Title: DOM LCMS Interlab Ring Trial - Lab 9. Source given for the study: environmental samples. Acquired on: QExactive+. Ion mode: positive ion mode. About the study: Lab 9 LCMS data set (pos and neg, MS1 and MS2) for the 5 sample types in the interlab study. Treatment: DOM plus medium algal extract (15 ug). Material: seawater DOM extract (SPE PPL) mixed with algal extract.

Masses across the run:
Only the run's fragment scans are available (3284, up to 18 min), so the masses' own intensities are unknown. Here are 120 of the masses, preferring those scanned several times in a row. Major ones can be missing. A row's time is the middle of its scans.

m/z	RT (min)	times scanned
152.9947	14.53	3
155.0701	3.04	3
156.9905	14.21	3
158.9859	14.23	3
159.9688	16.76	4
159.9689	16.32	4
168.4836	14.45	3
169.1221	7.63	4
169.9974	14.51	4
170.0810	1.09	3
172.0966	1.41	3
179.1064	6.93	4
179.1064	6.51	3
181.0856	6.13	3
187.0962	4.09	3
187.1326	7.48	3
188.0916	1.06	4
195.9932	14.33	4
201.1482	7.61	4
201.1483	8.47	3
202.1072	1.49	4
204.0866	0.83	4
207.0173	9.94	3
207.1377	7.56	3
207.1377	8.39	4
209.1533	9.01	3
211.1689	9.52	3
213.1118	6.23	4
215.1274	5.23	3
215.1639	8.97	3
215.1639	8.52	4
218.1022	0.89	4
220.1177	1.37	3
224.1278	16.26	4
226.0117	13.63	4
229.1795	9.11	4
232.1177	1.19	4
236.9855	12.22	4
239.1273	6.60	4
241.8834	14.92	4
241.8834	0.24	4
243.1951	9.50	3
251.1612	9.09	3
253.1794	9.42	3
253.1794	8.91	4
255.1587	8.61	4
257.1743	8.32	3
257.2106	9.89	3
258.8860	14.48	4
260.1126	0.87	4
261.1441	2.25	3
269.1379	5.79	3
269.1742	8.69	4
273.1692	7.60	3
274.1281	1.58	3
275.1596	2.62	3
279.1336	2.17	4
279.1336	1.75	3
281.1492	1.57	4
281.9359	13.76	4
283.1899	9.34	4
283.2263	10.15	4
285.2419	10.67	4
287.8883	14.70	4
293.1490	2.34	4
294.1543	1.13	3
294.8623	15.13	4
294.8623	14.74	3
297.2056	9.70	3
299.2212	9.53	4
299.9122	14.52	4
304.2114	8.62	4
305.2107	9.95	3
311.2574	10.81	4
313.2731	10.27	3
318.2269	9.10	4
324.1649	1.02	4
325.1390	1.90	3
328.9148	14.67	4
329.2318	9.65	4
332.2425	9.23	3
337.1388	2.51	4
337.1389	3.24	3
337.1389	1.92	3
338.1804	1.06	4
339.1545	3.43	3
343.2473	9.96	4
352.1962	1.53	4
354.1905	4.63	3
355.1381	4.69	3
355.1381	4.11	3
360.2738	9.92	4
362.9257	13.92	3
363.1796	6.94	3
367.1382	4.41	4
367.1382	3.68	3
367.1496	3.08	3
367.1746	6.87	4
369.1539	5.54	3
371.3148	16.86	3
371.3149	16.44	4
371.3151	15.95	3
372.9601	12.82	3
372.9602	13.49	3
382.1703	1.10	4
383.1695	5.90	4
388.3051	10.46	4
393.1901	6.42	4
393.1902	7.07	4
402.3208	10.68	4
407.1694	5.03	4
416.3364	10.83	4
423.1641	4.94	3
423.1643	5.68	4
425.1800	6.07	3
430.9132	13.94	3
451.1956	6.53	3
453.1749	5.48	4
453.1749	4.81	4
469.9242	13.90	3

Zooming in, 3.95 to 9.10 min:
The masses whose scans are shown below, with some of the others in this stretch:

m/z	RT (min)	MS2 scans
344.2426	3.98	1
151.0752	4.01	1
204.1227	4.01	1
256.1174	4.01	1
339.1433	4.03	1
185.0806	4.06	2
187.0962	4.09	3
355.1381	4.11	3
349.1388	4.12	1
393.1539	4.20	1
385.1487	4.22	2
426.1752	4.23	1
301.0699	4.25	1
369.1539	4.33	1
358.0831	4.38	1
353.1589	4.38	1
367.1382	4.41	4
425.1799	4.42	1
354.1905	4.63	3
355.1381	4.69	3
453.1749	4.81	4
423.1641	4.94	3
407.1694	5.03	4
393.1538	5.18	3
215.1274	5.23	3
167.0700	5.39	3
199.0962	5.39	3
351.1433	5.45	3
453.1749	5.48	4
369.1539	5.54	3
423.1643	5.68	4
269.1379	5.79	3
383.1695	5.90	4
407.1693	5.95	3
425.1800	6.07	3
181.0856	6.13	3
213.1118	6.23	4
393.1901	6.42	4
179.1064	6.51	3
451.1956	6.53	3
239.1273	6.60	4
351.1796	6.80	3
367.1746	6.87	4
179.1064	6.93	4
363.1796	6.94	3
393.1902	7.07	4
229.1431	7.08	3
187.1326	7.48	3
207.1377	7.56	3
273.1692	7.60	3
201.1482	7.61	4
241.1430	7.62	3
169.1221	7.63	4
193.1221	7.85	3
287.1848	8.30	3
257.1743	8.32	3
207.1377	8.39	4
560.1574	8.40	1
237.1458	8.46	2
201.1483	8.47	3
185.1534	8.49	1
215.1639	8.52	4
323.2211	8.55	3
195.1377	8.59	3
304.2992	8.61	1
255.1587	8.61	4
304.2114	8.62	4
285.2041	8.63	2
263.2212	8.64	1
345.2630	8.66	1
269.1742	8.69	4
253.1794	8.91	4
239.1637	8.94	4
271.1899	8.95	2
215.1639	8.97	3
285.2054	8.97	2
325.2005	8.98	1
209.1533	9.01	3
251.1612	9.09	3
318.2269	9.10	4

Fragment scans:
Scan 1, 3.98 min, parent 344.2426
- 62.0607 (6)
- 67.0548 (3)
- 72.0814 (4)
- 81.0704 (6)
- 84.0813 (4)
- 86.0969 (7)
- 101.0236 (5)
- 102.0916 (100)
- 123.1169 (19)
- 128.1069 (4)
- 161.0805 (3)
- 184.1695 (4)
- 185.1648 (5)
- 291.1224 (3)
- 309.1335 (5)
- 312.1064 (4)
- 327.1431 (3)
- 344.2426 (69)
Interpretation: Ion formula probably C18H34NO5+. (p = 0.69).
Assigned peaks:
62.0607 C2H8NO+
81.0704 C6H9+
84.0813 C5H10N+
86.0969 C5H12N+
101.0236 C4H5O3+
102.0916 C5H12NO+
123.1169 C9H15+
344.2426 C18H34NO5+ precursor

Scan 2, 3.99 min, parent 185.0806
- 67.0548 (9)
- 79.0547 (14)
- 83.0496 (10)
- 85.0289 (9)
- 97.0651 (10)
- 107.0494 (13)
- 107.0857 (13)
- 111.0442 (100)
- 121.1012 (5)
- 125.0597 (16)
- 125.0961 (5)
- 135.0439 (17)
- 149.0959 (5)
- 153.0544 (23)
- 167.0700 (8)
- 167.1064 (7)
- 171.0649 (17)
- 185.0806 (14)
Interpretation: The ion is C9H13O4+. (p = 1.00).
Assigned peaks:
67.0548 C5H7+ (loss of C4H6O4)
79.0547 C6H7+ (loss of C3H6O4)
83.0496 C5H7O+ (loss of C4H6O3)
85.0289 C4H5O2+ (loss of C5H8O2)
97.0651 C6H9O+ (loss of C3H4O3)
107.0494 C7H7O+ (loss of C2H6O3)
107.0857 C8H11+ (loss of CH2O4)
111.0442 C6H7O2+ (loss of C3H6O2)
125.0597 C7H9O2+ (loss of C2H4O2)
135.0439 C8H7O2+
153.0544 C8H9O3+ (loss of CH4O)
167.0700 C9H11O3+ (loss of H2O)
171.0649 C8H11O4+ (loss of CH2)
185.0806 C9H13O4+ precursor

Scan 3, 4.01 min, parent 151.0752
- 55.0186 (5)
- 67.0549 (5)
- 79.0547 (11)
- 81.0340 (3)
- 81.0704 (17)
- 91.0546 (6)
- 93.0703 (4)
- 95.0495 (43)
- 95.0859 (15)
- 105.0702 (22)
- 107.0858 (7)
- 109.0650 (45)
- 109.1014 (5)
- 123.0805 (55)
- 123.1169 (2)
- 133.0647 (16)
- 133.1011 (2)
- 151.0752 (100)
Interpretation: The ion is C9H11O2+. (p = 1.00).
Assigned peaks:
55.0186 C3H3O+ (loss of C6H8O)
67.0549 C5H7+ (loss of C4H4O2)
79.0547 C6H7+ (loss of C3H4O2)
81.0340 C5H5O+ (loss of C4H6O)
81.0704 C6H9+ (loss of C3H2O2)
91.0546 C7H7+ (loss of C2H4O2)
93.0703 C7H9+ (loss of C2H2O2)
95.0495 C6H7O+ (loss of C3H4O)
95.0859 C7H11+ (loss of C2O2)
105.0702 C8H9+ (loss of CH2O2)
107.0858 C8H11+ (loss of CO2)
109.0650 C7H9O+ (loss of C2H2O)
123.0805 C8H11O+ (loss of CO)
133.0647 C9H9O+ (loss of H2O)
151.0752 C9H11O2+ precursor

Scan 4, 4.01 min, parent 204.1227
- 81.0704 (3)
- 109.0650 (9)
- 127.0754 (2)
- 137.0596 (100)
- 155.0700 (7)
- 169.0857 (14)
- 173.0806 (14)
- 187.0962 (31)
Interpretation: C9H18NO4+; most likely C9H14O4 as [M+NH4]+. No structure assigned. (p = 0.97).
Candidates for C9H14O4 [M+NH4]+, with the chance of each:
COC(=O)C12CCC(C)(O1)C(O)C2, p=0.09
methyl 4-(5-oxooxolan-2-yl)butanoate, COC(=O)CCCC1CCC(=O)O1, p=0.06
other, p=0.85
Assigned peaks:
109.0650 C7H9O+
137.0596 C8H9O2+
155.0700 C8H11O3+
169.0857 C9H13O3+ (loss of H2O + NH3)
173.0806 C8H13O4+ (loss of CH5N)
187.0962 C9H15O4+ (loss of NH3)

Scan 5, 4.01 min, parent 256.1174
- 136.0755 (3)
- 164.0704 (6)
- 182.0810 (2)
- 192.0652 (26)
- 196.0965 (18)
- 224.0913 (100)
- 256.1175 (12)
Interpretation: C12H18NO5+; most likely C12H17NO5 as [M+H]+. No structure assigned. (p = 0.94).
Candidates for C12H17NO5 [M+H]+, with the chance of each:
COC(=O)CCC1(C)C=C(CC(=O)OC)NC1=O, p=0.08
COC(=O)C=C1CNC(=O)C1(C)CCC(=O)OC, p=0.06
COC(=O)CCC1C(=O)NC2(C)OC(=O)CC12C, p=0.04
other, p=0.82
Assigned peaks:
164.0704 C9H10NO2+ (loss of C3H8O3)
192.0652 C10H10NO3+
196.0965 C10H14NO3+ (loss of C2H4O2)
224.0913 C11H14NO4+ (loss of CH4O)
256.1175 C12H18NO5+ precursor

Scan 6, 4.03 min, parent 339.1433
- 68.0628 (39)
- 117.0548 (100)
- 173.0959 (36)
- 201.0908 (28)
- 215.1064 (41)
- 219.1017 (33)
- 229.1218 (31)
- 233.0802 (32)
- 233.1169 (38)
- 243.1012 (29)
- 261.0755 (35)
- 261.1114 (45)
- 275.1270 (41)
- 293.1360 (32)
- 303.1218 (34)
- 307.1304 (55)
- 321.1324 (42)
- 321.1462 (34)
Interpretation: C17H23O7+; most likely C17H22O7 as [M+H]+. No structure assigned. (p = 0.89).
Assigned peaks:
117.0548 C5H9O3+
173.0959 C12H13O+ (loss of C5H10O6)
201.0908 C13H13O2+ (loss of C4H10O5)
215.1064 C14H15O2+ (loss of C3H8O5)
219.1017 C13H15O3+ (loss of C4H8O4)
229.1218 C15H17O2+ (loss of C2H6O5)
233.1169 C14H17O3+ (loss of C3H6O4)
243.1012 C15H15O3+
261.0755 C14H13O5+

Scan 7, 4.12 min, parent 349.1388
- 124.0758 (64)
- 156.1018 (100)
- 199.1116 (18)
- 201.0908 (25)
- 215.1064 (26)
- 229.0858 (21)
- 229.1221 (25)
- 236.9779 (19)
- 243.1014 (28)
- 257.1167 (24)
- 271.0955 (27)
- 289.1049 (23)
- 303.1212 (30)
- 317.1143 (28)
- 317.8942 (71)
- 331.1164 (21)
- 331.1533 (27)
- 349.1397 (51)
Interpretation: C17H21N2O6+; most likely C17H20N2O6 as [M+H]+. No structure assigned. (p = 0.84).
Assigned peaks:
124.0758 C7H10NO+
156.1018 C8H14NO2+ (loss of C9H7NO4)
199.1116 C14H15O+ (loss of C3H6N2O5)
201.0908 C13H13O2+ (loss of C4H8N2O4)
215.1064 C14H15O2+ (loss of C3H6N2O4)
229.0858 C14H13O3+ (loss of C3H8N2O3)
229.1221 C15H17O2+ (loss of C2H4N2O4)
243.1014 C15H15O3+ (loss of C2H6N2O3)
317.1143 C16H17N2O5+ (loss of CH4O)
349.1397 C17H21N2O6+ precursor

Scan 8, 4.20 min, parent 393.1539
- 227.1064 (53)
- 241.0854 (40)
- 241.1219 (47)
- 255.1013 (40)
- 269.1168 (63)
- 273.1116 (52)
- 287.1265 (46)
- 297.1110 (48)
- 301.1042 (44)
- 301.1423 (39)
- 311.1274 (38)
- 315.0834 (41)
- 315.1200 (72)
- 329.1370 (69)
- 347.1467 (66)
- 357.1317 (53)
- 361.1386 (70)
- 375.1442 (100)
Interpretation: Ion formula probably C20H25O8+. This ion alone may not settle the call.

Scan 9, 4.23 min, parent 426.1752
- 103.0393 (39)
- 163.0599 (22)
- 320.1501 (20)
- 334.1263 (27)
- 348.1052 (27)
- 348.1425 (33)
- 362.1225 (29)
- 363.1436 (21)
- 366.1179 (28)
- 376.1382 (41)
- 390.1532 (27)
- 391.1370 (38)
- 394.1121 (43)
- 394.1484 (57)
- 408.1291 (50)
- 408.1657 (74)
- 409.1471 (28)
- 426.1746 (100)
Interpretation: Ion formula probably C20H28NO9+.

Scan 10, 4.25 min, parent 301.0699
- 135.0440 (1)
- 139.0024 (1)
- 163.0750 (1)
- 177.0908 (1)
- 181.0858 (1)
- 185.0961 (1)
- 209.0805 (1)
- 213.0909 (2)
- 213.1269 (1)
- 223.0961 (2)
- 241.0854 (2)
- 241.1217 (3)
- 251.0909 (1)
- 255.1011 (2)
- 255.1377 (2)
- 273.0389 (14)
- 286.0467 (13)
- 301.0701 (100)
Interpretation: The ion is C16H13O6+.

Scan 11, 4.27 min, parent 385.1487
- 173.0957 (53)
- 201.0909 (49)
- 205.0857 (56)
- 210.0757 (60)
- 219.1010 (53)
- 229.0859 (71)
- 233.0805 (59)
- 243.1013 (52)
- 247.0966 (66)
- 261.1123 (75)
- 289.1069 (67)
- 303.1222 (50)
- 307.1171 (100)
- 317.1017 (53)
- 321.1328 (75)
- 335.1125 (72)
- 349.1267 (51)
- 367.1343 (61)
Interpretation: C18H25O9+; most likely C18H24O9 as [M+H]+. No structure assigned. (p = 0.93).
Assigned peaks:
173.0957 C12H13O+
201.0909 C13H13O2+ (loss of C5H12O7)
205.0857 C12H13O3+ (loss of C6H12O6)
233.0805 C13H13O4+ (loss of C5H12O5)
243.1013 C15H15O3+
247.0966 C14H15O4+ (loss of C4H10O5)
261.1123 C15H17O4+ (loss of C3H8O5)
289.1069 C16H17O5+
317.1017 C17H17O6+
335.1125 C17H19O7+

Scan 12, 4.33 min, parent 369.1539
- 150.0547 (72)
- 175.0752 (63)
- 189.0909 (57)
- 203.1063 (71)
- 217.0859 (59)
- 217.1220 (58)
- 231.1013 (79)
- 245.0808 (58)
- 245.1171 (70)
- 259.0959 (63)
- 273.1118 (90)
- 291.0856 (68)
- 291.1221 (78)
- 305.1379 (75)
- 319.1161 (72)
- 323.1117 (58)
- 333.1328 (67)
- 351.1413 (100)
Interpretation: C18H25O8+; most likely C18H24O8 as [M+H]+. No structure assigned. (p = 0.88).
Assigned peaks:
175.0752 C11H11O2+ (loss of C7H14O6)
189.0909 C12H13O2+ (loss of C6H12O6)
203.1063 C13H15O2+ (loss of C5H10O6)
217.0859 C13H13O3+ (loss of C5H12O5)
217.1220 C14H17O2+ (loss of C4H8O6)
231.1013 C14H15O3+ (loss of C4H10O5)
245.1171 C15H17O3+ (loss of C3H8O5)
273.1118 C16H17O4+

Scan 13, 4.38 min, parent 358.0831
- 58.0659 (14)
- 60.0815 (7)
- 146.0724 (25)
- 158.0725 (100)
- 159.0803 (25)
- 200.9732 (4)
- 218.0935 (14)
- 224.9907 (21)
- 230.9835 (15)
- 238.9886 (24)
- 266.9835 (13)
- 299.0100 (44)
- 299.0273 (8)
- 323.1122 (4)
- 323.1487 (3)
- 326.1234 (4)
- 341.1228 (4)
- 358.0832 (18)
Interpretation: Likely calcium adduct ion: CaC10H24NO8S+. (p = 0.54)

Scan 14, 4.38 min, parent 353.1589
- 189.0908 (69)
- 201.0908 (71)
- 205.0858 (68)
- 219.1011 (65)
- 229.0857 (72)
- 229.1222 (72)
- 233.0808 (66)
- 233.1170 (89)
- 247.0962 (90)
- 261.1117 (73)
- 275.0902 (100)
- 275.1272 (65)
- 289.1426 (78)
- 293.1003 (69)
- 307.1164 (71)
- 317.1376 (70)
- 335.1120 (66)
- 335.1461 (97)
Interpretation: C18H25O7+; most likely C18H24O7 as [M+H]+. No structure assigned.

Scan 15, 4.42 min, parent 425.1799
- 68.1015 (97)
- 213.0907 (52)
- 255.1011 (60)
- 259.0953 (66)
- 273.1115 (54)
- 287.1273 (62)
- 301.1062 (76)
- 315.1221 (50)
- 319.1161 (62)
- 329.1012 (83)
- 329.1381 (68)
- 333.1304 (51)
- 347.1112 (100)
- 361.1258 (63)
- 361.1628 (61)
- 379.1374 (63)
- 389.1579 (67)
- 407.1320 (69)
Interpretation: Ion formula probably C21H29O9+. The call may need more than this one scan.

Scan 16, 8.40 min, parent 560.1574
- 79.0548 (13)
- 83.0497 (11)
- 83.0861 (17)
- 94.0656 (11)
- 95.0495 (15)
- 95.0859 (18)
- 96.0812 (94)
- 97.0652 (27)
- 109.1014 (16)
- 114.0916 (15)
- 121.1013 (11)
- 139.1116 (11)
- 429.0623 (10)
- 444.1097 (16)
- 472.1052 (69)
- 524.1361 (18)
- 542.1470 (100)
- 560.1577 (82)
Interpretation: By mass alone: 139.1116 C9H15O+, 121.1013 C9H13+, 114.0916 C6H12NO+, 109.1014 C8H13+, 97.0652 C6H9O+, 96.0812 C6H10N+, 95.0859 C7H11+, 95.0495 C6H7O+, 94.0656 C6H8N+, 83.0861 C6H11+, 83.0497 C5H7O+, 79.0548 C6H7+. Tentative formulas, best first: C18H30N3O17+, score 0.15.

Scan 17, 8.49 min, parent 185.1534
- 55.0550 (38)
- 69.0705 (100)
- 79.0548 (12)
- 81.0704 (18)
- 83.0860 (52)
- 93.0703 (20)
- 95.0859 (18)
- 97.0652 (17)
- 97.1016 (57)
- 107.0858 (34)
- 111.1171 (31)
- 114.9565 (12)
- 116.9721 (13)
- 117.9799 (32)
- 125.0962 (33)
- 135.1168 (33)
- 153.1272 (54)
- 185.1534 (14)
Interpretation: C11H21O2+; most likely C11H20O2 as [M+H]+. No structure assigned. (p = 0.88).
Assigned peaks:
55.0550 C4H7+ (loss of C7H14O2)
69.0705 C5H9+ (loss of C6H12O2)
79.0548 C6H7+
81.0704 C6H9+ (loss of C5H12O2)
83.0860 C6H11+ (loss of C5H10O2)
93.0703 C7H9+
95.0859 C7H11+ (loss of C4H10O2)
97.0652 C6H9O+ (loss of C5H12O)
97.1016 C7H13+ (loss of C4H8O2)
107.0858 C8H11+
111.1171 C8H15+ (loss of C3H6O2)
125.0962 C8H13O+ (loss of C3H8O)
135.1168 C10H15+
153.1272 C10H17O+ (loss of CH4O)
185.1534 C11H21O2+ precursor

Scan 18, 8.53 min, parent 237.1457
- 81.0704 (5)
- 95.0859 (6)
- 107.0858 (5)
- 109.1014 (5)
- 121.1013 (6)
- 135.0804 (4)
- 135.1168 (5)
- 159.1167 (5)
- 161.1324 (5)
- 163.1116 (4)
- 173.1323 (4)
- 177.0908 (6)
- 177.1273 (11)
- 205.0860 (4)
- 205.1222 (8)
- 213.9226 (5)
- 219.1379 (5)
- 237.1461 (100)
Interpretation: Ion formula probably C12H22NaO3+. (p = 0.69).
Assigned peaks:
81.0704 C6H9+ (loss of C6H13NaO3)
95.0859 C7H11+ (loss of C5H11NaO3)
107.0858 C8H11+
109.1014 C8H13+ (loss of C4H9NaO3)
121.1013 C9H13+
135.0804 C9H11O+
135.1168 C10H15+
159.1167 C12H15+
161.1324 C12H17+
163.1116 C11H15O+
177.1273 C12H17O+
237.1461 C12H22NaO3+ precursor

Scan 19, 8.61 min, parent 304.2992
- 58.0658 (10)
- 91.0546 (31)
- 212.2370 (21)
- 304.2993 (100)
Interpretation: [M]+ of C21H38N; a weak lead is Benzododecinium, CCCCCCCCCCCC[N+](C)(C)Cc1ccccc1 or something close to it. (p = 0.64). Class: Benzene and substituted derivatives.
Assigned peaks:
58.0658 C3H8N+
91.0546 C7H7+
212.2370 C14H30N+ (loss of C7H8)
304.2993 C21H38N+ precursor

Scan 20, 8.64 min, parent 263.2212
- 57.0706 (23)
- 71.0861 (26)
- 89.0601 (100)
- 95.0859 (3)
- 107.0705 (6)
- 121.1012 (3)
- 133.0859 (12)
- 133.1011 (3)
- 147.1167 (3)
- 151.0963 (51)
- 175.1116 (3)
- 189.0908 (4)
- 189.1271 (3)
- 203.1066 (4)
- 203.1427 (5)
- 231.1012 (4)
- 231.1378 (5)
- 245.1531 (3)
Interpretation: Tentatively 2-[2-(2-octoxyethoxy)ethoxy]ethanol, CCCCCCCCOCCOCCOCCO (C14H30O4, [M+H]+). (p = 0.68).
Candidates for C14H30O4 [M+H]+, with the chance of each:
2-[2-(2-octoxyethoxy)ethoxy]ethanol, CCCCCCCCOCCOCCOCCO, p=0.68
2-[2-[2-(2-ethylhexoxy)ethoxy]ethoxy]ethanol, CCCCC(CC)COCCOCCOCCO, p=0.04
other, p=0.28
Assigned peaks:
57.0706 C4H9+
71.0861 C5H11+ (loss of C9H20O4)
107.0705 C4H11O3+ (loss of C10H20O)
151.0963 C6H15O4+ (loss of C8H16)

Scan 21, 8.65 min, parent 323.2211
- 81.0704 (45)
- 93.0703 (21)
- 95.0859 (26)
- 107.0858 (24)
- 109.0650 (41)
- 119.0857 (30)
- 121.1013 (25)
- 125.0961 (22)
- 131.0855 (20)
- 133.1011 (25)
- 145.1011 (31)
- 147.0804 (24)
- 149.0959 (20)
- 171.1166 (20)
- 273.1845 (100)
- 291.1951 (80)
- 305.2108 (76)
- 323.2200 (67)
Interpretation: Mass differences fit H2O to 305.2108, CH4O to 291.1951. By mass alone: 149.0959 C10H13O+, 147.0804 C10H11O+, 145.1011 C11H13+, 133.1011 C10H13+, 131.0855 C10H11+, 125.0961 C8H13O+, 121.1013 C9H13+, 119.0857 C9H11+, 109.0650 C7H9O+, 107.0858 C8H11+, 95.0859 C7H11+, 93.0703 C7H9+, 81.0704 C6H9+.

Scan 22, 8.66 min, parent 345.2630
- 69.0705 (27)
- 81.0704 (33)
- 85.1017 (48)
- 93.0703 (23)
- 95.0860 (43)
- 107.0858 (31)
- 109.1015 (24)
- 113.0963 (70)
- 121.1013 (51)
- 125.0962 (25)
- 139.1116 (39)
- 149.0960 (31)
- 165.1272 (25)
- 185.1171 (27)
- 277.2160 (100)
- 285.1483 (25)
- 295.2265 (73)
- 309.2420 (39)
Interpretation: Tentatively the lipid FA 18:1;O3 methyl ester (C19H36O5, [M+H]+). (p = 0.51).
Assigned peaks:
69.0705 C5H9+
81.0704 C6H9+
85.1017 C6H13+
93.0703 C7H9+
95.0860 C7H11+
107.0858 C8H11+
109.1015 C8H13+
113.0963 C7H13O+
121.1013 C9H13+
125.0962 C8H13O+
139.1116 C9H15O+
149.0960 C10H13O+
165.1272 C11H17O+
185.1171 C10H17O3+ (loss of C9H20O2)
277.2160 C18H29O2+
295.2265 C18H31O3+

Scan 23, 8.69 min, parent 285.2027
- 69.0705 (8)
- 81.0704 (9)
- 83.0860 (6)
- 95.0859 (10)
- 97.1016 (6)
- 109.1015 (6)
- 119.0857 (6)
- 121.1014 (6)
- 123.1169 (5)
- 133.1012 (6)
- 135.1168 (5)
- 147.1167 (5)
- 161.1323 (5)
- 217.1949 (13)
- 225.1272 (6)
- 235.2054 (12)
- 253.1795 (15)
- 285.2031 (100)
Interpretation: Elutes with scan 20, and together they fit one molecule, C14H30O4, as [M+H]+ there and [M+Na]+ here. So this ion is probably C14H30NaO4+.
Assigned peaks:
69.0705 C5H9+
81.0704 C6H9+
83.0860 C6H11+
95.0859 C7H11+
97.1016 C7H13+
109.1015 C8H13+
119.0857 C9H11+
121.1014 C9H13+
123.1169 C9H15+
133.1012 C10H13+
135.1168 C10H15+
147.1167 C11H15+
161.1323 C12H17+
285.2031 C14H30NaO4+ precursor

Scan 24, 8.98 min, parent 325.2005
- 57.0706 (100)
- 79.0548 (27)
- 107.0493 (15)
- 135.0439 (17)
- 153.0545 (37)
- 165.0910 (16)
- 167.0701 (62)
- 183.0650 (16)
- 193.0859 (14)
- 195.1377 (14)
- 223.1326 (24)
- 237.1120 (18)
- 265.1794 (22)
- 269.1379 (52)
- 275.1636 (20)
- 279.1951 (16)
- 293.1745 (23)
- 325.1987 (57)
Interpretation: Mass differences fit CH4O to 293.1745, CH2O2 to 279.1951, C4H8 to 269.1379, C2H4O2 to 265.1794. By mass alone: 107.0493 C7H7O+, 79.0548 C6H7+.

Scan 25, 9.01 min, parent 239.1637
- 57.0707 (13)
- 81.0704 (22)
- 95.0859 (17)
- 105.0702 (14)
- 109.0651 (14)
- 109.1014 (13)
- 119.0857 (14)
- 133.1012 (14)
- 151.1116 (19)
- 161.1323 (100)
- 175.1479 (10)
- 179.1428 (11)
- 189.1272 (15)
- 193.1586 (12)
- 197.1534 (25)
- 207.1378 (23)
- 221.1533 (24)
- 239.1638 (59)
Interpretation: C14H23O3+; most likely C14H22O3 as [M+H]+. No structure assigned. (p = 0.85).
Assigned peaks:
57.0707 C4H9+ (loss of C10H14O3)
81.0704 C6H9+ (loss of C8H14O3)
95.0859 C7H11+ (loss of C7H12O3)
105.0702 C8H9+ (loss of C6H14O3)
109.0651 C7H9O+ (loss of C7H14O2)
109.1014 C8H13+ (loss of C6H10O3)
119.0857 C9H11+ (loss of C5H12O3)
133.1012 C10H13+ (loss of C4H10O3)
151.1116 C10H15O+ (loss of C4H8O2)
161.1323 C12H17+ (loss of C2H6O3)
175.1479 C13H19+ (loss of CH2O2 + H2O)
179.1428 C12H19O+ (loss of C2H4O2)
189.1272 C13H17O+
193.1586 C13H21O+ (loss of CH2O2)
197.1534 C12H21O2+ (loss of C2H2O)
207.1378 C13H19O2+ (loss of CH4O)
221.1533 C14H21O2+ (loss of H2O)
239.1638 C14H23O3+ precursor

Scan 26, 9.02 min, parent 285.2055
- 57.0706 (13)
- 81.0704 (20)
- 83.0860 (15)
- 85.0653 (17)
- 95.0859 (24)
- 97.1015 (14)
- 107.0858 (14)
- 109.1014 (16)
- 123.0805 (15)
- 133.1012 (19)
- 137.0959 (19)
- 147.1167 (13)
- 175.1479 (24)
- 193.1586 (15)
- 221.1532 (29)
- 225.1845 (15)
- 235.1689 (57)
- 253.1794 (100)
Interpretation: C16H29O4+; most likely C16H28O4 as [M+H]+. No structure assigned. (p = 0.86).
Assigned peaks:
57.0706 C4H9+
81.0704 C6H9+
83.0860 C6H11+
85.0653 C5H9O+
95.0859 C7H11+ (loss of C9H18O4)
97.1015 C7H13+ (loss of C9H16O4)
107.0858 C8H11+ (loss of C8H18O4)
109.1014 C8H13+ (loss of C8H16O4)
123.0805 C8H11O+ (loss of C8H18O3)
133.1012 C10H13+
137.0959 C9H13O+ (loss of C7H16O3)
147.1167 C11H15+
175.1479 C13H19+
193.1586 C13H21O+ (loss of C3H8O3)
221.1532 C14H21O2+
225.1845 C14H25O2+ (loss of C2H4O2)
235.1689 C15H23O2+
253.1794 C15H25O3+ (loss of CH4O)

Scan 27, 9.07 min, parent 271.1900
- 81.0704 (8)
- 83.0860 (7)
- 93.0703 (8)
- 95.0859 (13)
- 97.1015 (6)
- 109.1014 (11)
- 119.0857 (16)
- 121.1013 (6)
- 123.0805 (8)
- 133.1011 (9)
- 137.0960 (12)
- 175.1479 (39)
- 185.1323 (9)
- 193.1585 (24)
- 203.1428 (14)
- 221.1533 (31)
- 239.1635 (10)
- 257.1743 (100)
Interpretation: Tentatively the lipid FA 14:2;O2 methyl ester (C15H26O4, [M+H]+). (p = 0.55).
Assigned peaks:
81.0704 C6H9+ (loss of C9H18O4)
83.0860 C6H11+ (loss of C9H16O4)
93.0703 C7H9+ (loss of C8H18O4)
95.0859 C7H11+ (loss of C8H16O4)
97.1015 C7H13+ (loss of C8H14O4)
109.1014 C8H13+ (loss of C7H14O4)
119.0857 C9H11+
121.1013 C9H13+ (loss of C6H14O4)
123.0805 C8H11O+ (loss of C7H16O3)
133.1011 C10H13+
137.0960 C9H13O+ (loss of C6H14O3)
175.1479 C13H19+
185.1323 C14H17+
193.1585 C13H21O+ (loss of C2H6O3)
203.1428 C14H19O+
221.1533 C14H21O2+
257.1743 C14H25O4+ (loss of CH2)

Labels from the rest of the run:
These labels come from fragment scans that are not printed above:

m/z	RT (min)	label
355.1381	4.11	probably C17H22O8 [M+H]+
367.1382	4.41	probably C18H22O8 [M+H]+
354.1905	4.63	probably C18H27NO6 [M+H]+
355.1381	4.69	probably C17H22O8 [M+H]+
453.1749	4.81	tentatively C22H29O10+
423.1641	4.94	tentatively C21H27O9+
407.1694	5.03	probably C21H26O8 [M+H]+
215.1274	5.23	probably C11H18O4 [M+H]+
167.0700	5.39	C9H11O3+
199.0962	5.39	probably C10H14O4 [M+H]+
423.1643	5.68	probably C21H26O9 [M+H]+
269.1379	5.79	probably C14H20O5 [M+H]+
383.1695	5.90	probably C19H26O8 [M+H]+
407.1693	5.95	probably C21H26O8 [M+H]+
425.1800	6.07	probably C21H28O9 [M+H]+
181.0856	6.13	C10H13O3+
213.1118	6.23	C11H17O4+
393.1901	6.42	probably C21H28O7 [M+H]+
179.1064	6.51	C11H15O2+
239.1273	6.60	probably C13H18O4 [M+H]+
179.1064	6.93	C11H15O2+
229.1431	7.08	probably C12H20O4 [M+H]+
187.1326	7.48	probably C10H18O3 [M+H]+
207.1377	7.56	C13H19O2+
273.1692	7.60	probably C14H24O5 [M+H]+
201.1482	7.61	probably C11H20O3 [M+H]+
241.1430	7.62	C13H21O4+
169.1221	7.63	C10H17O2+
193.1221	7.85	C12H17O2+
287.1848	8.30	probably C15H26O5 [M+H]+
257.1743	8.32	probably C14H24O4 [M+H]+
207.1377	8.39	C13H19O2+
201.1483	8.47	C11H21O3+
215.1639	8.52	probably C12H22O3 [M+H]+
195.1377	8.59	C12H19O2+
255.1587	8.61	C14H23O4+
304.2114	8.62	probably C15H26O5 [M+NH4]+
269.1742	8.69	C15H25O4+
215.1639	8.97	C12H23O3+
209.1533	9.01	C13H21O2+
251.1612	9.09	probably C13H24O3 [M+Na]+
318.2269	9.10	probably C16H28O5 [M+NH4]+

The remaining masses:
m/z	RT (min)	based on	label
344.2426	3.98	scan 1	tentatively C18H34NO5+
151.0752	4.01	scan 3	C9H11O2+
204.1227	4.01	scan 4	probably C9H14O4 [M+NH4]+
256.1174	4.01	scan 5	probably C12H17NO5 [M+H]+
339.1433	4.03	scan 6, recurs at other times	probably C17H22O7 [M+H]+ (perhaps background, or a peak's tail)
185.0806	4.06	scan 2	C9H13O4+
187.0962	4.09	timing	probably [M+H]+ of the molecule that gives 204.1227 (C9H14O4)
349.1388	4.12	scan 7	probably C17H20N2O6 [M+H]+
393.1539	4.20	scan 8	tentatively C20H25O8+
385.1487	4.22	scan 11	probably C18H24O9 [M+H]+
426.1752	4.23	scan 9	tentatively C20H28NO9+
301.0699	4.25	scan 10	probably C16H13O6+
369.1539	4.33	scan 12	probably C18H24O8 [M+H]+
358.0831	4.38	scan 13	probably a calcium adduct ion
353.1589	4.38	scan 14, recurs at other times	probably C18H24O7 [M+H]+ (perhaps background, or a peak's tail)
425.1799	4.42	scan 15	tentatively C21H29O9+
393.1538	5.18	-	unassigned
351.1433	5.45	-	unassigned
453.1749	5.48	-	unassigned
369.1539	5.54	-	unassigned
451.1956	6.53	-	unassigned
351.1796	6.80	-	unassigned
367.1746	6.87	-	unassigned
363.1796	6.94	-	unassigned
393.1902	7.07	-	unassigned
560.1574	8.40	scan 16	unassigned
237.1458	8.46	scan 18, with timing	probably [M+Na]+ of the molecule that gives 215.1639 (C12H22O3)
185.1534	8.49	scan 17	probably C11H20O2 [M+H]+
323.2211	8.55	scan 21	unassigned
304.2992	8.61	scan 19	tentatively Benzododecinium or an isomer, C21H38N [M]+, usually a lab contaminant
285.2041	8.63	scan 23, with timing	probably [M+Na]+ of the molecule that gives 263.2212 (tentatively 2-[2-(2-octoxyethoxy)ethoxy]ethanol), usually a lab contaminant
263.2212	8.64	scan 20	tentatively 2-[2-(2-octoxyethoxy)ethoxy]ethanol, C14H30O4 [M+H]+, usually a lab contaminant
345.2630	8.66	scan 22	tentatively FA 18:1;O3 methyl ester, C19H36O5 [M+H]+
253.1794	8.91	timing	probably [M+H-H2O]+ of the molecule that gives 271.1899 (tentatively FA 14:2;O2 methyl ester)
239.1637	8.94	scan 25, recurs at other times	probably C14H22O3 [M+H]+ (perhaps background, or a peak's tail)
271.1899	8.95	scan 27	tentatively FA 14:2;O2 methyl ester, C15H26O4 [M+H]+
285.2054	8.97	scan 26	probably C16H28O4 [M+H]+
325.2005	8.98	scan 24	unassigned

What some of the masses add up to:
- At 4.01 min, 2 masses probably come from one molecule, C9H14O4: 204.1227 [M+NH4]+ and 187.0962 [M+H]+.
- At 8.52 min, 2 masses probably come from one molecule, C12H22O3: 215.1639 [M+H]+ and 237.1458 [M+Na]+.
- At 8.64 min, 2 masses probably come from one molecule, tentatively 2-[2-(2-octoxyethoxy)ethoxy]ethanol (C14H30O4), usually a lab contaminant: 263.2212 [M+H]+ and 285.2041 [M+Na]+.
- At 8.95 min, 2 masses probably come from one molecule, tentatively FA 14:2;O2 methyl ester (C15H26O4): 271.1899 [M+H]+ and 253.1794 [M+H-H2O]+.